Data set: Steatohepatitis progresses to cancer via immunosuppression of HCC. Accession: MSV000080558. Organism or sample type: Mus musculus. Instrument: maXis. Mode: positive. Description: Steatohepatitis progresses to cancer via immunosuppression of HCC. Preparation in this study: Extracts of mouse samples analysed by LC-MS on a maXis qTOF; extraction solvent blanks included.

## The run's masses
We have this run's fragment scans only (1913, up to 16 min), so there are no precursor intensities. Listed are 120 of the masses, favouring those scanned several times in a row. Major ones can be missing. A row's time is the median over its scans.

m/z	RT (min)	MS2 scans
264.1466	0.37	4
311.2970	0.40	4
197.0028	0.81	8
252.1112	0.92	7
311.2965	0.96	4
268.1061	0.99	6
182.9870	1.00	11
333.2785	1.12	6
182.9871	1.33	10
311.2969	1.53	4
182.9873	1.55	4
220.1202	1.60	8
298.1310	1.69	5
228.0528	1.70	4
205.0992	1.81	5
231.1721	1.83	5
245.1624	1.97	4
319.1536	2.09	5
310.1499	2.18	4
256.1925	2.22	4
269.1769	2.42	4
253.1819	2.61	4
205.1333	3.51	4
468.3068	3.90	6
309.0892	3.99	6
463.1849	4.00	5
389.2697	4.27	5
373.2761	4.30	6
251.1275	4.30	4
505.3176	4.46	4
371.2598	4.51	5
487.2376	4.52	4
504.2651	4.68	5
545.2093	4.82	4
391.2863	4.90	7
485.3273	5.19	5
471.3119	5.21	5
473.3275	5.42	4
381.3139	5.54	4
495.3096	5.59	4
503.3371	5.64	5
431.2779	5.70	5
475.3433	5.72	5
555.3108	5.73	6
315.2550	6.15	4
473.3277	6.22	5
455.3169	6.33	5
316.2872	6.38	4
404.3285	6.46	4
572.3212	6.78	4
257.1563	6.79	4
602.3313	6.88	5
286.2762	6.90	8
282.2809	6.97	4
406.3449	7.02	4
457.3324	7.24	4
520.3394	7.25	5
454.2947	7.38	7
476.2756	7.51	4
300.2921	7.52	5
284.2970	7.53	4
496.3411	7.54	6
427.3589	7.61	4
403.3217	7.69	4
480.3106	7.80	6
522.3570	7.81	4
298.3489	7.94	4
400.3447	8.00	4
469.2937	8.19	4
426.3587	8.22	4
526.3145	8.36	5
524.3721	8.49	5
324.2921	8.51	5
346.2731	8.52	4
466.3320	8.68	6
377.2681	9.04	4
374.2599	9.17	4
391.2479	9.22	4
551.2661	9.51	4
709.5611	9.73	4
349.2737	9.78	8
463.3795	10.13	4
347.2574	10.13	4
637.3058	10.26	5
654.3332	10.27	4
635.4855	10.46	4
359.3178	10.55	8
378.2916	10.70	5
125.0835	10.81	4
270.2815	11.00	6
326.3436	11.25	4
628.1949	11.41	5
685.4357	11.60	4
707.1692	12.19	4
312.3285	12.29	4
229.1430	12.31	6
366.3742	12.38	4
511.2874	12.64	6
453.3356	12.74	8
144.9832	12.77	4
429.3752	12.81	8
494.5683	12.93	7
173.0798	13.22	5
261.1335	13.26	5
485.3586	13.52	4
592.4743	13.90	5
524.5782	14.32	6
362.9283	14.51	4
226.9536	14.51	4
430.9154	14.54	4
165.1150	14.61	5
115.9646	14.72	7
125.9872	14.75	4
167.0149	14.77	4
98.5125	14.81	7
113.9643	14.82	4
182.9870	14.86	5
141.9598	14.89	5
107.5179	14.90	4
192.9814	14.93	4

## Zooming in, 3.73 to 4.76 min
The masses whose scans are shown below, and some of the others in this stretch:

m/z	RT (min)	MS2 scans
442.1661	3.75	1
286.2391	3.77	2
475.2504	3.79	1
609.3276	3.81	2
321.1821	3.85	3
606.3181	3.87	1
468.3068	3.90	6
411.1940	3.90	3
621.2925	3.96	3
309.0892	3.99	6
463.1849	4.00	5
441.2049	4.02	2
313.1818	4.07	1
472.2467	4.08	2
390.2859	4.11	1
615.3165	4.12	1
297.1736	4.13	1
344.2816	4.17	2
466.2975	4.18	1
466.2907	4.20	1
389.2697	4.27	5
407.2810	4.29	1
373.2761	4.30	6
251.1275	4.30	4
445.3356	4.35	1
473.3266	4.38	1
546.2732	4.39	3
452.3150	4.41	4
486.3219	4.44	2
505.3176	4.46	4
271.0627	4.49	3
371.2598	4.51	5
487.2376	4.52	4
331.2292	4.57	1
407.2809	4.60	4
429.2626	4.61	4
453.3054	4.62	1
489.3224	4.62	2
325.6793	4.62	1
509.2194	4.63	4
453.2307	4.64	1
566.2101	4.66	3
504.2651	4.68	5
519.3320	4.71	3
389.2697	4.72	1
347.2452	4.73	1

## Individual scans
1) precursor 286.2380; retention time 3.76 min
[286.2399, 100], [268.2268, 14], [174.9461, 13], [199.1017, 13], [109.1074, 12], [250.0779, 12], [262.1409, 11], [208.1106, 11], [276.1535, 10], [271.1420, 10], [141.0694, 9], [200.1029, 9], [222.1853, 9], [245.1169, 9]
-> Best ion formula, uncertain: C16H32NO3+.

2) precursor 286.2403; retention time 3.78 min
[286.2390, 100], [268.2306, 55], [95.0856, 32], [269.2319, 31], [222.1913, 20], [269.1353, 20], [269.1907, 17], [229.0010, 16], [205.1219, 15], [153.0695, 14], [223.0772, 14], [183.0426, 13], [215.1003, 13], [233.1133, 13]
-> Best ion formula, uncertain: C16H32NO3+. This scan alone may not settle the call.

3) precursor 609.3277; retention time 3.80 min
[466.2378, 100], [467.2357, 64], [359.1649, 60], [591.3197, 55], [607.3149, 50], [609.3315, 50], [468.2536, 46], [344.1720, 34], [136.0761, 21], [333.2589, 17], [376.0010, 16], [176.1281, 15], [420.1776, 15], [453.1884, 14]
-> C33H45N4O7+; most likely C33H44N4O7 as [M+H]+. No structure assigned. Estimated probability 0.92. Class: Tetrapyrroles and derivatives. This scan alone may not settle the call.
Peak formulas, by exact mass:
  609.3315: C33H45N4O7+ precursor
  591.3197: C33H43N4O6+ (H2O lost)
  467.2357: C30H31N2O3+
  453.1884: C26H29O7+
  359.1649: C24H23O3+
  333.2589: C25H33+
  176.1281: C8H18NO3+
  136.0761: C8H10NO+

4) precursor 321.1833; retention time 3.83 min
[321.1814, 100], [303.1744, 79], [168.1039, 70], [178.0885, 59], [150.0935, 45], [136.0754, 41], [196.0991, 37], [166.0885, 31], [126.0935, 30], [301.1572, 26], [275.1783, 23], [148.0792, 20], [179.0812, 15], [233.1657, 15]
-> Ion formula C17H25N2O4+; adduct and structure open. This scan alone may not settle the call.

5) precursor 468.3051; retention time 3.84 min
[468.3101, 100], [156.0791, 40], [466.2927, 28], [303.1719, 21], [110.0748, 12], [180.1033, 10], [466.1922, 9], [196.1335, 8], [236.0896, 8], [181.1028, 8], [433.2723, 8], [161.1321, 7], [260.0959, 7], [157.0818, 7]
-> Best ion formula, uncertain: C24H42N3O6+. This scan alone may not settle the call.

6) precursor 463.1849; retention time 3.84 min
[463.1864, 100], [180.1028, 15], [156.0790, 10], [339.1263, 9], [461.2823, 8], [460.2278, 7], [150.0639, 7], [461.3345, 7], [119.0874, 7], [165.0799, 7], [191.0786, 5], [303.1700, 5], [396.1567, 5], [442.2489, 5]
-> Tentatively Diferuloyl putrescine, COc1cc(C=CC(=O)NCCCCNC(=O)C=Cc2ccc(O)c(OC)c2)ccc1O or a related isomer (C24H28N2O6, [M+Na]+). Another ion of the same compound would help confirm this. Estimated probability 0.67.
Peak formulas, by exact mass:
  463.1864: C24H28N2NaO6+ precursor
  191.0786: C8H12N2NaO2+
  180.1028: C10H14NO2+

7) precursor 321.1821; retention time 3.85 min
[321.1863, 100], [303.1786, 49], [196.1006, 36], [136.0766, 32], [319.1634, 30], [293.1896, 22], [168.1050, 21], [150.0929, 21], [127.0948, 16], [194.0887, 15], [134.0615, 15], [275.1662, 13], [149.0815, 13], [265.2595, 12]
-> No confident formula. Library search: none.

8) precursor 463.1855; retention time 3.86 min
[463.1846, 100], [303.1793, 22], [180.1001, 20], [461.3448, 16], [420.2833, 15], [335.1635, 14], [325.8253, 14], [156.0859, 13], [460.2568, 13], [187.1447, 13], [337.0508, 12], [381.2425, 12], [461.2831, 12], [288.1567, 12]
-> Best ion formula, uncertain: C24H28N2NaO6+. Another ion of the same compound would help confirm this.

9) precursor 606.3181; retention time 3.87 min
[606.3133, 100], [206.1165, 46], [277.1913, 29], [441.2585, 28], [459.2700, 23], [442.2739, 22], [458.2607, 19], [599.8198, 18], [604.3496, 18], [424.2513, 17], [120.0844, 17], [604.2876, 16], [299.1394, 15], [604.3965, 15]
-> No confident formula. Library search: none.

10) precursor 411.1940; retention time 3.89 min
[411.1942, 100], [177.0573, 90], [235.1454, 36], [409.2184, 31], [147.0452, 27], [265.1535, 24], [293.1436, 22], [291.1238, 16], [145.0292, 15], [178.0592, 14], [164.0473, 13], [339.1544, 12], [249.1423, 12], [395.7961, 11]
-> Best ion formula, uncertain: C23H27N2O5+. Estimated probability 0.58.
Peak formulas, by exact mass:
  411.1942: C23H27N2O5+ precursor
  291.1238: C16H19O5+
  265.1535: C14H21N2O3+
  147.0452: C9H7O2+
  145.0292: C9H5O2+
Chance of each structure for C23H26N2O5 [M+H]+:
  COc1cc(C=CC(=O)NCCCCNC(=O)C=Cc2ccc(O)cc2)ccc1O 38%
  none of these 62%

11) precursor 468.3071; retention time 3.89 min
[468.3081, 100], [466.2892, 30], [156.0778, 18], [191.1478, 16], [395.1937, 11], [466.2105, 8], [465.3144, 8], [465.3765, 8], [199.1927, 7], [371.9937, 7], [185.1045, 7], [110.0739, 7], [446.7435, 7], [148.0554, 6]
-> Best ion formula, uncertain: C24H42N3O6+. This scan alone may not settle the call.

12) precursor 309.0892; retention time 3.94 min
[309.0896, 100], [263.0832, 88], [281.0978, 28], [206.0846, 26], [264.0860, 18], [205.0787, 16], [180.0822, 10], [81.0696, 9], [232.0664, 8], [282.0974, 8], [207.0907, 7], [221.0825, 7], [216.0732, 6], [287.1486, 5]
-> Best ion formula, uncertain: C17H13N2O4+. This scan alone may not settle the call. Estimated probability 0.84.
Peak formulas, by exact mass:
  309.0896: C17H13N2O4+ precursor
  263.0832: C16H11N2O2+ (CH2O2 lost)
  180.0822: C13H10N+
Chance of each structure for C17H12N2O4 [M+H]+:
  Flazin, O=C(O)c1cc2c([nH]c3ccccc32)c(-c2ccc(CO)o2)n1 34%
  none of these 66%

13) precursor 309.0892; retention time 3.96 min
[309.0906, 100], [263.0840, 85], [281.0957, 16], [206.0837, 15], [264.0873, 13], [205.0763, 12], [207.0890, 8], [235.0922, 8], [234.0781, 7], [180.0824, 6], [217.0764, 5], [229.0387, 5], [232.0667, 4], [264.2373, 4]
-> Neutral losses: CO to 281.0957, CH2O2 to 263.0840. No confident formula. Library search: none.

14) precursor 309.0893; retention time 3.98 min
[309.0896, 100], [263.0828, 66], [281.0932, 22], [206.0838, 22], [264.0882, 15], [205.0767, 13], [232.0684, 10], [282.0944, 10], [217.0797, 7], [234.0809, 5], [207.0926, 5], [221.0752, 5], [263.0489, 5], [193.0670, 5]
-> [M+H]+ of C17H12N2O4, probably Flazin, O=C(O)c1cc2c([nH]c3ccccc32)c(-c2ccc(CO)o2)n1. Estimated probability 0.77. Class: Harmala alkaloids.
Peak formulas, by exact mass:
  309.0896: C17H13N2O4+ precursor
  281.0932: C16H13N2O3+ (CO lost)
  263.0828: C16H11N2O2+ (CH2O2 lost)
  207.0926: C14H11N2+
  205.0767: C14H9N2+
Chance of each structure for C17H12N2O4 [M+H]+:
  Flazin, O=C(O)c1cc2c([nH]c3ccccc32)c(-c2ccc(CO)o2)n1 77%
  none of these 23%

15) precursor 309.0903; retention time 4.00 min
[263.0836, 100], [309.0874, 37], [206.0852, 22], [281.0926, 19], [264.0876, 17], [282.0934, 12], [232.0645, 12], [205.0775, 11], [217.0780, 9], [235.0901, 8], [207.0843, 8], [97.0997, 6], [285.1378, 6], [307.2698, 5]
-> Best ion formula, uncertain: C14H17N2O4S+. Estimated probability 0.57.
Peak formulas, by exact mass:
  309.0874: C14H17N2O4S+ precursor
  281.0926: C13H17N2O3S+ (CO lost)
  263.0836: C13H15N2O2S+ (CH2O2 lost)
  235.0901: C12H15N2OS+ (C2H2O3 lost)
  232.0645: C9H14NO4S+ (C5H3N lost)
  217.0780: C12H13N2S+ (C2H4O4 lost)
  207.0843: C12H15OS+
  97.0997: C7H13+

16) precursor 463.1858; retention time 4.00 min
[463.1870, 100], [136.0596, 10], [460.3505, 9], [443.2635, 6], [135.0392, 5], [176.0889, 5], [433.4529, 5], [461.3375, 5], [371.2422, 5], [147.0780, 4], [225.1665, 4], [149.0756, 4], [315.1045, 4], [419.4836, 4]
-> Best ion formula, uncertain: C24H28N2NaO6+. Another ion of the same compound would help confirm this.

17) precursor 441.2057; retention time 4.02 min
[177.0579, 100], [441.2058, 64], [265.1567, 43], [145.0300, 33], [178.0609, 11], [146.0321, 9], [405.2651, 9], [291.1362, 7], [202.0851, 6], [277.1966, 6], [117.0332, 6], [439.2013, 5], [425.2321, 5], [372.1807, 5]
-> Appears at about the same time as scan 6, and together they fit one molecule, C24H28N2O6, as [M+Na]+ there and [M+H]+ here. Likely Diferuloyl putrescine, COc1cc(C=CC(=O)NCCCCNC(=O)C=Cc2ccc(O)c(OC)c2)ccc1O or a close isomer (C24H28N2O6, [M+H]+). Estimated probability 0.75. Class: Cinnamic acids and derivatives.
Peak formulas, by exact mass:
  441.2058: C24H29N2O6+ precursor
  372.1807: C21H26NO5+ (C3H3NO lost)
  277.1966: C21H25+
  202.0851: C12H12NO2+
  145.0300: C9H5O2+
  117.0332: C8H5O+
Chance of each structure for C24H28N2O6 [M+H]+:
  Diferuloyl putrescine, COc1cc(C=CC(=O)NCCCCNC(=O)C=Cc2ccc(O)c(OC)c2)ccc1O 43%
  COc1ccc(C=CC(=O)NCCCCNC(=O)C=Cc2ccc(OC)c(O)c2)cc1O 8%
  none of these 49%

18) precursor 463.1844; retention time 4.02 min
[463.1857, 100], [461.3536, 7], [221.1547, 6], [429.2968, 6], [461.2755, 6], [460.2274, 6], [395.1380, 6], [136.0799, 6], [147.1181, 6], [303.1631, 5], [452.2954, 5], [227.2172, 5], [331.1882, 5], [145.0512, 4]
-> Elutes with scan 17, and the two masses fit one molecule, C24H28N2O6, as [M+H]+ there and [M+Na]+ here. That would make the ion C24H28N2NaO6+.

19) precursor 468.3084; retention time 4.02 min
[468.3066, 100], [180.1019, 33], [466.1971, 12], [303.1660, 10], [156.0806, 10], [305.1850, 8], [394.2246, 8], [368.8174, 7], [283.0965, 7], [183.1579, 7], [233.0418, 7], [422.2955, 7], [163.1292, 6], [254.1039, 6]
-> Best ion formula, uncertain: C24H42N3O6+. This scan alone may not settle the call. Estimated probability 0.68.
Peak formulas, by exact mass:
  468.3066: C24H42N3O6+ precursor
  394.2246: C21H32NO6+ (C3H10N2 lost)
  305.1850: C17H25N2O3+
  254.1039: C12H16NO5+
  180.1019: C10H14NO2+
  156.0806: C11H10N+

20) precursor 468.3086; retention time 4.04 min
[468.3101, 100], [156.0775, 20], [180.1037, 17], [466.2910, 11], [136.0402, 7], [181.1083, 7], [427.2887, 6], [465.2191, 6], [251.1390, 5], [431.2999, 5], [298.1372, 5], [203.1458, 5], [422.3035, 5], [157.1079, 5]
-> Best ion formula, uncertain: C24H42N3O6+. This scan alone may not settle the call. Estimated probability 0.69.
Peak formulas, by exact mass:
  468.3101: C24H42N3O6+ precursor
  422.3035: C23H40N3O4+ (CH2O2 lost)
  298.1372: C13H20N3O5+
  251.1390: C13H19N2O3+
  180.1037: C10H14NO2+
  156.0775: C6H10N3O2+
  136.0402: C7H6NO2+

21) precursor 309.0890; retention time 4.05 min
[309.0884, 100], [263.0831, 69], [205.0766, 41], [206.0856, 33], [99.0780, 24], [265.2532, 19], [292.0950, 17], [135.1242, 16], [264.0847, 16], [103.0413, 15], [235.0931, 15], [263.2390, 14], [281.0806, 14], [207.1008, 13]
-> Best ion formula, uncertain: C17H13N2O4+. This scan alone may not settle the call.

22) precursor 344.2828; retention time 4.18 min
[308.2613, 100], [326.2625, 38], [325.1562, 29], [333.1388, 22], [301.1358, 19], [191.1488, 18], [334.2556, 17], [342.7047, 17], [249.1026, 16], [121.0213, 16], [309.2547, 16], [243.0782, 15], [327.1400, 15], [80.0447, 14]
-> Best ion formula, uncertain: C19H38NO4+. This scan alone may not settle the call. Much of the strong signal is not assigned to this ion.

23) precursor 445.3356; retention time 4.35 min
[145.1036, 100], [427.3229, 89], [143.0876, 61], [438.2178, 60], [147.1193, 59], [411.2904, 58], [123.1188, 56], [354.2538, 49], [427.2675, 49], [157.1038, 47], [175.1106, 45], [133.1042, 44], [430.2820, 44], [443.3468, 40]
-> Best ion formula, uncertain: C28H45O4+. This scan alone may not settle the call.

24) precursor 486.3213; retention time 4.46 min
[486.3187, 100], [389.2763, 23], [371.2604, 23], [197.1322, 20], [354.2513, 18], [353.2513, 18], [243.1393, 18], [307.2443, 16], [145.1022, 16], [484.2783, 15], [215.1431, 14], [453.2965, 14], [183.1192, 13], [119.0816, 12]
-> Best ion formula, uncertain: C29H44NO5+. This scan alone may not settle the call.

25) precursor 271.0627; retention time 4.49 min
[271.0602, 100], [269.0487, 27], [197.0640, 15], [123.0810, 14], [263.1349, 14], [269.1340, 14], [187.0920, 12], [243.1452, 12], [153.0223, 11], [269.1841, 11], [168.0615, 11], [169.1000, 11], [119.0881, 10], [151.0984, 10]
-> Best ion formula, uncertain: C15H11O5+. This scan alone may not settle the call. Much of the strong signal is not assigned to this ion.

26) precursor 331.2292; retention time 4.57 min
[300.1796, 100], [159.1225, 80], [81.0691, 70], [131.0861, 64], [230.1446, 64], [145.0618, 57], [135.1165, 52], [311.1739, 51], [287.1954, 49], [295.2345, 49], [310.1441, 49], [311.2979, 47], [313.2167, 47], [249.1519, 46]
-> Ion formula C21H31O3+; adduct and structure open. This scan alone may not settle the call. Much of the strong signal is not assigned to this ion.

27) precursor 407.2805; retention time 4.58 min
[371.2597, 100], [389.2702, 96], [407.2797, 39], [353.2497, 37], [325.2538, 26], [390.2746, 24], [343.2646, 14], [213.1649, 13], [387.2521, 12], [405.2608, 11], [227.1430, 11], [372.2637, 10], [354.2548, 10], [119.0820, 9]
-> Ion formula C24H39O5+; adduct and structure open. Estimated probability 1.00. Class: Steroids and steroid derivatives.
Peak formulas, by exact mass:
  407.2797: C24H39O5+ precursor
  389.2702: C24H37O4+ (H2O lost)
  371.2597: C24H35O3+ (2 H2O lost)
  353.2497: C24H33O2+ (3 H2O lost)
  343.2646: C23H35O2+ (CH2O2 + H2O lost)
  325.2538: C23H33O+
  213.1649: C16H21+

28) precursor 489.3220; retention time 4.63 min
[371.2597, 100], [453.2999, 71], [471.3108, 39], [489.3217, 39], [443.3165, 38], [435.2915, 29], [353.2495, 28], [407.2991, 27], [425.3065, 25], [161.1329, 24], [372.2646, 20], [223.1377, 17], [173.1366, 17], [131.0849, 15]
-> Ion formula C29H45O6+; adduct and structure open. Estimated probability 0.98.
Peak formulas, by exact mass:
  489.3217: C29H45O6+ precursor
  471.3108: C29H43O5+ (H2O lost)
  453.2999: C29H41O4+ (2 H2O lost)
  443.3165: C28H43O4+ (CH2O2 lost)
  435.2915: C29H39O3+ (3 H2O lost)
  425.3065: C28H41O3+ (CH2O2 + H2O lost)
  371.2597: C24H35O3+
  353.2495: C24H33O2+
  161.1329: C12H17+
  131.0849: C10H11+

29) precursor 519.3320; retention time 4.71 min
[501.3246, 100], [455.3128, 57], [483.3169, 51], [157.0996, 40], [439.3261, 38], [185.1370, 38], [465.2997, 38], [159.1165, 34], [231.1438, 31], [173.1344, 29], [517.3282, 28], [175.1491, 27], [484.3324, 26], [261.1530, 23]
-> Best ion formula, uncertain: C30H47O7+.

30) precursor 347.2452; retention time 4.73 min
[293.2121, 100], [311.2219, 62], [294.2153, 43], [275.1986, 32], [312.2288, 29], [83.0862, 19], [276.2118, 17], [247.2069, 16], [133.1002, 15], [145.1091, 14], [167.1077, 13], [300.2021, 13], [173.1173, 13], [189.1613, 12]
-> C18H35O6+; most likely C18H34O6 as [M+H]+. No structure assigned. This scan alone may not settle the call. Estimated probability 0.77.
Peak formulas, by exact mass:
  311.2219: C18H31O4+ (2 H2O lost)
  293.2121: C18H29O3+ (3 H2O lost)
  275.1986: C18H27O2+
  247.2069: C17H27O+
  173.1173: C9H17O3+
  167.1077: C10H15O2+
  133.1002: C10H13+
  83.0862: C6H11+
Chance of each structure for C18H34O6 [M+H]+:
  Phloionic acid, O=C(O)CCCCCCCC(O)C(O)CCCCCCCC(=O)O 27%
  none of these 73%

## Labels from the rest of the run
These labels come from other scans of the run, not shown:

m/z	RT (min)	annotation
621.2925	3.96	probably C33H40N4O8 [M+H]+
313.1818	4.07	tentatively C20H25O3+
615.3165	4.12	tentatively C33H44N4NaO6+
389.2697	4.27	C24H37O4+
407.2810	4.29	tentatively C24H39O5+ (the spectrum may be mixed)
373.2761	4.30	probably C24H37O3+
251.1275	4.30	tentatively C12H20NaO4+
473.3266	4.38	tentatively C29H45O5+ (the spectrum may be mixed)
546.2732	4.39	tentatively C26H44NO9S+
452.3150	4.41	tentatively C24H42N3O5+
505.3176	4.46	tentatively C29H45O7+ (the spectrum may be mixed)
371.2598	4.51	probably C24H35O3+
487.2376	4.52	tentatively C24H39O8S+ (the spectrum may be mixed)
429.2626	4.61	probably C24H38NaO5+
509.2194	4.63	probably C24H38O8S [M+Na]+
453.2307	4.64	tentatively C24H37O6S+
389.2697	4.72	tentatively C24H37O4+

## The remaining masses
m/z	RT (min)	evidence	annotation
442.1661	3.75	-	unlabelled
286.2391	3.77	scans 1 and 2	tentatively C16H32NO3+
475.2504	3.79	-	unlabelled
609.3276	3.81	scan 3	probably C33H44N4O7 [M+H]+
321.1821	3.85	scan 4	probably C17H25N2O4+
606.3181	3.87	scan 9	unlabelled
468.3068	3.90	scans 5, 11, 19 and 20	tentatively C24H42N3O6+
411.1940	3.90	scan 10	tentatively C23H27N2O5+
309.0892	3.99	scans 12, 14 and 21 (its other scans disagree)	likely Flazin, C17H12N2O4 [M+H]+
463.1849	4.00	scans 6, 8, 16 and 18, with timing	probably [M+Na]+ of the molecule that gives 441.2049 (likely Diferuloyl putrescine or an isomer)
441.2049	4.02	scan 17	likely Diferuloyl putrescine or an isomer, C24H28N2O6 [M+H]+
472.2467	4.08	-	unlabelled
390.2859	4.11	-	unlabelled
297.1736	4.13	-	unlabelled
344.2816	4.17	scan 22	tentatively C19H38NO4+ (the spectrum may be mixed)
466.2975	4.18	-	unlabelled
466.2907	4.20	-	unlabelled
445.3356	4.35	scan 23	tentatively C28H45O4+
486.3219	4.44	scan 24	tentatively C29H44NO5+
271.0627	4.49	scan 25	tentatively C15H11O5+ (the spectrum may be mixed)
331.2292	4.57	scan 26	probably C21H31O3+ (the spectrum may be mixed)
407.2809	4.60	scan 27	C24H39O5+
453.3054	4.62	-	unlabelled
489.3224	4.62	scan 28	C29H45O6+
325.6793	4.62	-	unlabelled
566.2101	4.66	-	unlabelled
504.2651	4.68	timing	probably [M+NH4]+ of the molecule that gives 509.2194 (C24H38O8S)
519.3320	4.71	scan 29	tentatively C30H47O7+
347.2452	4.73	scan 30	probably C18H34O6 [M+H]+

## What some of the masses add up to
- At 4.02 min, 2 masses probably come from one molecule, likely Diferuloyl putrescine or an isomer (C24H28N2O6): 441.2049 [M+H]+ and 463.1849 [M+Na]+.
- At 4.63 min, 2 masses probably come from one molecule, C24H38O8S: 509.2194 [M+Na]+ and 504.2651 [M+NH4]+.